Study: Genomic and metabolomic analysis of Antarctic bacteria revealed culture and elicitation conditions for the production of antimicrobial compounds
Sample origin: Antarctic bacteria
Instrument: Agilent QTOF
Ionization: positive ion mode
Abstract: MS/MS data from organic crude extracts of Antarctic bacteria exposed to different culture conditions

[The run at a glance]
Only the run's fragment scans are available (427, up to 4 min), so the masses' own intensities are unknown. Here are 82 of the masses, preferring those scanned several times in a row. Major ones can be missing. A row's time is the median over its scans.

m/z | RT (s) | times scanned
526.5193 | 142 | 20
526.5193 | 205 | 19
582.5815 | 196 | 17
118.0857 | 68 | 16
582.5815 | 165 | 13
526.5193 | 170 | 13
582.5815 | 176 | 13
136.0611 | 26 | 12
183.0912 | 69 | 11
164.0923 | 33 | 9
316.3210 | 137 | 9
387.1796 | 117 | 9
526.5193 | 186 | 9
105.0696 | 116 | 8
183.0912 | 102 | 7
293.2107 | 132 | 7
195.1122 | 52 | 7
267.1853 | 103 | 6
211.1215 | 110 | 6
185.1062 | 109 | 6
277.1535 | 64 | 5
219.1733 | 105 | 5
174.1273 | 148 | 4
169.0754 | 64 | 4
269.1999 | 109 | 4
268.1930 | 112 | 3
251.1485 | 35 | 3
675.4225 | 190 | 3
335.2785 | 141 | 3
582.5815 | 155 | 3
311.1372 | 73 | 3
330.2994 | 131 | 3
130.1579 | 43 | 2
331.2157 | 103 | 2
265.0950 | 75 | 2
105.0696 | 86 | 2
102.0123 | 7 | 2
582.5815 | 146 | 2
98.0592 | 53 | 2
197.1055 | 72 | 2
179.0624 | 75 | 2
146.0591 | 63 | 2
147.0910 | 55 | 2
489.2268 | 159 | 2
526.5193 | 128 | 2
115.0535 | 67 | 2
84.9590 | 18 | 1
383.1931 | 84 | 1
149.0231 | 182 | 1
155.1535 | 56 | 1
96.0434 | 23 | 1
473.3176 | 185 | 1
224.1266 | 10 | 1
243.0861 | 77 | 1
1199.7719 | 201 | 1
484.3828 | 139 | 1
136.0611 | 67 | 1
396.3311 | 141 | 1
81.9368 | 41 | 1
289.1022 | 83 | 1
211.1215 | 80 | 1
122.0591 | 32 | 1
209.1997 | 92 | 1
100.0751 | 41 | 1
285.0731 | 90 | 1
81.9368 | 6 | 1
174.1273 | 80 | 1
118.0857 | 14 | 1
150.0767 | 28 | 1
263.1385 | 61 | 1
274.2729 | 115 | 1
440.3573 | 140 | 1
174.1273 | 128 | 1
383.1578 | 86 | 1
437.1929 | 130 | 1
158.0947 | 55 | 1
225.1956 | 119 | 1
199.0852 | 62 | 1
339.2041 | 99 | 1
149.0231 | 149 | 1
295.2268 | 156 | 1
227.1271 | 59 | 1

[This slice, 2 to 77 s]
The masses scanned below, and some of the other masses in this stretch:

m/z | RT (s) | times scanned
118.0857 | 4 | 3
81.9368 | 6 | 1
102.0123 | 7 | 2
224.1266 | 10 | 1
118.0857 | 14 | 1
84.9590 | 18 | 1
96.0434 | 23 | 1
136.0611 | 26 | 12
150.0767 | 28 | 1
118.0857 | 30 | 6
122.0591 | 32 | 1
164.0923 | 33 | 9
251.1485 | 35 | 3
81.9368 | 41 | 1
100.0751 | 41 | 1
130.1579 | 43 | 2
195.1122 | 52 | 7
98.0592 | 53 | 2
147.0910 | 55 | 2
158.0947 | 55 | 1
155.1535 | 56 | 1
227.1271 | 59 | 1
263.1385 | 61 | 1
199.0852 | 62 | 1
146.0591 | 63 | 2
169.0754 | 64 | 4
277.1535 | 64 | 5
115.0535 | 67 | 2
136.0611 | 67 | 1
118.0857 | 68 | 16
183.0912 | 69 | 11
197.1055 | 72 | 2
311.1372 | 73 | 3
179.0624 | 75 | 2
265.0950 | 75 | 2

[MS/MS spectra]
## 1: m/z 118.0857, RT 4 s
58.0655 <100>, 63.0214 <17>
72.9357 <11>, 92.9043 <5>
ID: The ion is C5H12NO2+.
Fragment ions:
m/z 58.0655 C3H8N+ (C2H4O2 lost)

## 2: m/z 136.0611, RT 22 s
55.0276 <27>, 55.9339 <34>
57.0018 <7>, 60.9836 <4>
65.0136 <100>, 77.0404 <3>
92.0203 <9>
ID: The ion is C5H6N5+.
Fragment ions:
m/z 55.0276 C2H3N2+ (C3H3N3 lost)
m/z 65.0136 C3HN2+ (C2H5N3 lost)

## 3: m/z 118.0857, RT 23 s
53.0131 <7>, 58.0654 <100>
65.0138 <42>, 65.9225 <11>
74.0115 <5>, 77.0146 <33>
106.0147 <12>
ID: The ion is C5H12NO2+.
Fragment ions:
m/z 58.0654 C3H8N+ (C2H4O2 lost)

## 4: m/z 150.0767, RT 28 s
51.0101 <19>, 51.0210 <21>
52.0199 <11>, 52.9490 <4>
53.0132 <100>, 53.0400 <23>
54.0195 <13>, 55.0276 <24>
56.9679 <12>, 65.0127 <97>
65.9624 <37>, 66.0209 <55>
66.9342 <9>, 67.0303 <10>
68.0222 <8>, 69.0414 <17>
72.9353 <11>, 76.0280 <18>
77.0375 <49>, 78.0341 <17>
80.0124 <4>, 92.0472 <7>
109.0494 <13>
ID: C6H8N5+; most likely C6H7N5 as [M+H]+. No structure assigned.
Fragment ions:
m/z 53.0132 C2HN2+ (C4H7N3 lost)
m/z 55.0276 C2H3N2+ (C4H5N3 lost)
m/z 65.0127 C3HN2+ (C3H7N3 lost)
m/z 67.0303 C3H3N2+ (C3H5N3 lost)
m/z 109.0494 C4H5N4+ (C2H3N lost)
Ranked candidates for C6H7N5 [M+H]+:
3-methyl-4H-purin-6-imine, CN1C=NC(=N)C2=NC=NC21, p=5%
2-methyl-9H-purin-6-amine, Cc1nc(N)c2nc[nH]c2n1, p=5%
other, p=90%

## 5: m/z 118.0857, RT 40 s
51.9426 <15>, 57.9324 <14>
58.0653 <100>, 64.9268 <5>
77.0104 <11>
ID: The ion is C5H12NO2+.
Fragment ions:
m/z 58.0653 C3H8N+ (C2H4O2 lost)

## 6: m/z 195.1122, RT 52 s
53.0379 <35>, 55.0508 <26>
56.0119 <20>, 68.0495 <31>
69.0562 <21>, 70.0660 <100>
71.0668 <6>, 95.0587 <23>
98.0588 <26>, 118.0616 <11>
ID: The ion is C10H15N2O2+.
Fragment ions:
m/z 53.0379 C4H5+
m/z 56.0119 C2H2NO+
m/z 68.0495 C4H6N+
m/z 70.0660 C4H8N+
m/z 95.0587 C5H7N2+
m/z 98.0588 C5H8NO+ (C5H7NO lost)

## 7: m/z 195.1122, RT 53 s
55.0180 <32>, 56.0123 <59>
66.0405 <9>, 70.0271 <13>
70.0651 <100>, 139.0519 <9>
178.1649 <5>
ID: The ion is C10H15N2O2+.
Fragment ions:
m/z 55.0180 C3H3O+
m/z 56.0123 C2H2NO+
m/z 70.0271 C3H4NO+
m/z 70.0651 C4H8N+
Ranked candidates for C10H14N2O2 [M+H]+:
O=C1C2CCCN2C(=O)C2CCCN12, p=27%
N-tert-butyl-1-(1-oxidopyridin-1-ium-4-yl)methanimine oxide, CC(C)(C)[N+](=O)C=C1C=CN([O-])C=C1, p=4%
other, p=69%

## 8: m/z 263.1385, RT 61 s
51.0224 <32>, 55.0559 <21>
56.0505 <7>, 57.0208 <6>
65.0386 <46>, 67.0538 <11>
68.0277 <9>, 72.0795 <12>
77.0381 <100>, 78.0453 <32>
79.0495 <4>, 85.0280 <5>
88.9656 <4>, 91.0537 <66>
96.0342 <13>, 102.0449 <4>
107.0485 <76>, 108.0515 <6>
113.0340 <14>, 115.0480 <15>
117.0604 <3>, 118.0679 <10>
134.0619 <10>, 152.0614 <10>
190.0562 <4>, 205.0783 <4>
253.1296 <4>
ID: C14H19N2O3+; most likely C14H18N2O3 as [M+H]+. No structure assigned.
Fragment ions:
m/z 51.0224 C4H3+
m/z 56.0505 C3H6N+
m/z 65.0386 C5H5+
m/z 67.0538 C5H7+
m/z 72.0795 C4H10N+
m/z 77.0381 C6H5+
m/z 85.0280 C4H5O2+
m/z 91.0537 C7H7+
m/z 107.0485 C7H7O+
m/z 113.0340 C4H5N2O2+

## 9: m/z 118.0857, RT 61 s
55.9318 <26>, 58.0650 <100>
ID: The ion is C5H12NO2+.
Fragment ions:
m/z 58.0650 C3H8N+ (C2H4O2 lost)

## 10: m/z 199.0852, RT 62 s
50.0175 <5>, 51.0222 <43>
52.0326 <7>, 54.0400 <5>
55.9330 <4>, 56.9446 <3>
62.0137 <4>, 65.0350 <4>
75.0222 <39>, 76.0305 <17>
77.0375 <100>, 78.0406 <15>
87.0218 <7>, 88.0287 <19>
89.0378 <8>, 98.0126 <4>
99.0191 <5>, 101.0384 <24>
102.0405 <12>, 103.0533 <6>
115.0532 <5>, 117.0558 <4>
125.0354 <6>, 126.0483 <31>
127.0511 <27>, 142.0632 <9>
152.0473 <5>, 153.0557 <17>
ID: C12H11N2O+; most likely C12H10N2O as [M+H]+. No structure assigned.
Fragment ions:
m/z 51.0222 C4H3+
m/z 77.0375 C6H5+
m/z 89.0378 C7H5+
m/z 101.0384 C8H5+ (C4H6N2O lost)
m/z 103.0533 C8H7+ (C4H4N2O lost)
m/z 115.0532 C9H7+ (C3H4N2O lost)
m/z 142.0632 C10H8N+ (C2H3NO lost)
m/z 152.0473 C11H6N+ (CH5NO lost)

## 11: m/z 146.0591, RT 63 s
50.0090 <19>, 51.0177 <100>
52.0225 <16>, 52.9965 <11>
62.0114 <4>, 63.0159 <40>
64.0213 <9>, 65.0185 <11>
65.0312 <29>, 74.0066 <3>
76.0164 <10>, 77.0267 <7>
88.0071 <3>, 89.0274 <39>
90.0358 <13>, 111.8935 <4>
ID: The ion is C9H8NO+. Some main peaks are unassigned, so the spectrum may be mixed.

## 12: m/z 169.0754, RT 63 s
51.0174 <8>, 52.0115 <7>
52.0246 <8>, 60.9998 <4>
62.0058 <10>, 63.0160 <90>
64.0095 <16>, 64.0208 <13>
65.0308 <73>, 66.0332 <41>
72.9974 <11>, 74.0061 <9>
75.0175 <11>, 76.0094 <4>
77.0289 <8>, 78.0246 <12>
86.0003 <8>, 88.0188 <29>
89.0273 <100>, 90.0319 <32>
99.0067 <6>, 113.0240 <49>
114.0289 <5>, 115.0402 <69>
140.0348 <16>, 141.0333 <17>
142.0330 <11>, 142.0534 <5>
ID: C11H9N2+; most likely C11H8N2 as [M+H]+. No structure assigned. A better scan would help confirm this.
Fragment ions:
m/z 66.0332 C4H4N+
Ranked candidates for C11H8N2 [M+H]+:
Norharman, c1ccc2c(c1)[nH]c1cnccc12, p=48%
C1=Cc2c[nH]c3cccc(c23)C=N1, p=4%
other, p=48%

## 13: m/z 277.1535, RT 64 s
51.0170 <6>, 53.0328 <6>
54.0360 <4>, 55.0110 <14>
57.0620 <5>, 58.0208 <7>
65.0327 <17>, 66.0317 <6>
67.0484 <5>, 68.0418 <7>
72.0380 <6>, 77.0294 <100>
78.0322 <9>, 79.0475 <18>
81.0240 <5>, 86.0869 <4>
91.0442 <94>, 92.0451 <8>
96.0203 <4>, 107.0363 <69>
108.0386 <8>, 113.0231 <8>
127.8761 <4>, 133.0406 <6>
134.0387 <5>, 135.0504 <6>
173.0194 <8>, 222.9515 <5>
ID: The ion is C15H21N2O3+. A better scan would help confirm this. Some main peaks are unassigned, so the spectrum may be mixed.

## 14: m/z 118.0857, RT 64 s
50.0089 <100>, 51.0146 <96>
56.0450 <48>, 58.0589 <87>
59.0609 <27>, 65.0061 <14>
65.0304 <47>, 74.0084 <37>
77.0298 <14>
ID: Ion formula probably C5H12NO2+. Some main peaks are unassigned, so the spectrum may be mixed.

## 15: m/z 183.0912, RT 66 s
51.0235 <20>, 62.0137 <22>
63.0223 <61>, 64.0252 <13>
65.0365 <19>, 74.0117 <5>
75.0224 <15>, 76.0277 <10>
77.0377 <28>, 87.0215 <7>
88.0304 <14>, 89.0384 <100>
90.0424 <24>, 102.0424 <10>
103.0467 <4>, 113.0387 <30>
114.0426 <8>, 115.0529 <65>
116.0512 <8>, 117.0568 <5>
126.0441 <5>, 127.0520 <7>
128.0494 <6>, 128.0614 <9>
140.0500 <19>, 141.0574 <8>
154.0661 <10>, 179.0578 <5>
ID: Tentatively Harman, Cc1nccc2c1[nH]c1ccccc12 (C12H10N2, [M+H]+).
Fragment ions:
m/z 51.0235 C4H3+
m/z 63.0223 C5H3+
m/z 77.0377 C6H5+
m/z 89.0384 C7H5+ (C5H6N2 lost)
m/z 113.0387 C9H5+ (C3H6N2 lost)
m/z 115.0529 C9H7+ (C3H4N2 lost)
m/z 128.0494 C9H6N+ (C3H5N lost)
m/z 140.0500 C10H6N+ (C2H5N lost)
m/z 154.0661 C11H8N+ (CH3N lost)
Ranked candidates for C12H10N2 [M+H]+:
Harman, Cc1nccc2c1[nH]c1ccccc12, p=53%
Marinoquinoline A, Cc1nc2ccccc2c2cc[nH]c12, p=3%
other, p=44%

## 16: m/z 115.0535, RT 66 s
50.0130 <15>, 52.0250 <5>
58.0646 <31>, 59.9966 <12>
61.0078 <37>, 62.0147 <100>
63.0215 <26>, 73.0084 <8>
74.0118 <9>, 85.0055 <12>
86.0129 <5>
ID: Ion formula probably C9H7+. Possibly formed in the source.
Fragment ions:
m/z 63.0215 C5H3+ (C4H4 lost)

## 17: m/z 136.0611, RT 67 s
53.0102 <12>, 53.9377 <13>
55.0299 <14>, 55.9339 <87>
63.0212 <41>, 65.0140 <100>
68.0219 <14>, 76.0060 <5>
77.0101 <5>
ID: The ion is C5H6N5+. Some main peaks are unassigned, so the spectrum may be mixed.

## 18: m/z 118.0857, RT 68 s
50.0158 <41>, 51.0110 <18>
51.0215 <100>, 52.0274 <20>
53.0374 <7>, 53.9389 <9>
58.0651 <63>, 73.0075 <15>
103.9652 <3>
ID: The ion is C5H12NO2+.
Fragment ions:
m/z 51.0215 C4H3+
m/z 53.0374 C4H5+
m/z 58.0651 C3H8N+ (C2H4O2 lost)

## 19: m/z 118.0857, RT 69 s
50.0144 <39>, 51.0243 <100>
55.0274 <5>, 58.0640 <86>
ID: The ion is C5H12NO2+.
Fragment ions:
m/z 51.0243 C4H3+
m/z 58.0640 C3H8N+ (C2H4O2 lost)

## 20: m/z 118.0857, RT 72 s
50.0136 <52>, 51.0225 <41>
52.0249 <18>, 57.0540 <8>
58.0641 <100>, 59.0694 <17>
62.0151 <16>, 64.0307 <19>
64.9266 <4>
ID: The ion is C5H12NO2+.
Fragment ions:
m/z 51.0225 C4H3+
m/z 58.0641 C3H8N+ (C2H4O2 lost)

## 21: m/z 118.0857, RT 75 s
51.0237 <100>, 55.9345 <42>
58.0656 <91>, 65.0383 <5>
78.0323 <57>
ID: The ion is C5H12NO2+.
Fragment ions:
m/z 51.0237 C4H3+
m/z 58.0656 C3H8N+ (C2H4O2 lost)
m/z 65.0383 C5H5+ (2 H2O + NH3 lost)

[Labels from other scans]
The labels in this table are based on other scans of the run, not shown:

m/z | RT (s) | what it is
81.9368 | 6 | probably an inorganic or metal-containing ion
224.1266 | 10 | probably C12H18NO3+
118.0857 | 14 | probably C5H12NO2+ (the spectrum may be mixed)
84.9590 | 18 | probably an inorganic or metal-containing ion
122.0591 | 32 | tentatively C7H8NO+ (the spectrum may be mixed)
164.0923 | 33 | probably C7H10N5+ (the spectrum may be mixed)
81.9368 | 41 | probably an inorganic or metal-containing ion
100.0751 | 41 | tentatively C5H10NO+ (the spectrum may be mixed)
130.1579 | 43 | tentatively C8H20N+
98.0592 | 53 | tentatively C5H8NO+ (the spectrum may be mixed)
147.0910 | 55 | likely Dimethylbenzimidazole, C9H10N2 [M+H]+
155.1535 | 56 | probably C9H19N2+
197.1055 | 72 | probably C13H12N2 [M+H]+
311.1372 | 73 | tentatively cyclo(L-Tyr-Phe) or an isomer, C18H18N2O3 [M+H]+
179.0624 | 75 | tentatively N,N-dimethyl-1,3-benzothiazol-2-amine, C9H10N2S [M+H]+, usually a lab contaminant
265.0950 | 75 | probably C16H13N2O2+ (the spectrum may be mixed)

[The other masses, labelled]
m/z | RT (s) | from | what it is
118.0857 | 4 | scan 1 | C5H12NO2+
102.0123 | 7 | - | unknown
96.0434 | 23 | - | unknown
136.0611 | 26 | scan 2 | C5H6N5+
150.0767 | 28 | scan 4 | probably C6H7N5 [M+H]+
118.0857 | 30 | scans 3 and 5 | C5H12NO2+
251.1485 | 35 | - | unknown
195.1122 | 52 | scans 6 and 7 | C10H15N2O2+
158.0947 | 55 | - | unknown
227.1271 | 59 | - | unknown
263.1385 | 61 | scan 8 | probably C14H18N2O3 [M+H]+
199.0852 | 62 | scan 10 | probably C12H10N2O [M+H]+
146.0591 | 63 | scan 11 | probably C9H8NO+ (the spectrum may be mixed)
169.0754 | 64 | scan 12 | probably C11H8N2 [M+H]+
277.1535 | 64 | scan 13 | probably C15H21N2O3+ (the spectrum may be mixed)
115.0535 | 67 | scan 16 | tentatively C9H7+
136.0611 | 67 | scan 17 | probably C5H6N5+ (the spectrum may be mixed)
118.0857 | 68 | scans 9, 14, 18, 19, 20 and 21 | C5H12NO2+
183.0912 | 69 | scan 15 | tentatively Harman, C12H10N2 [M+H]+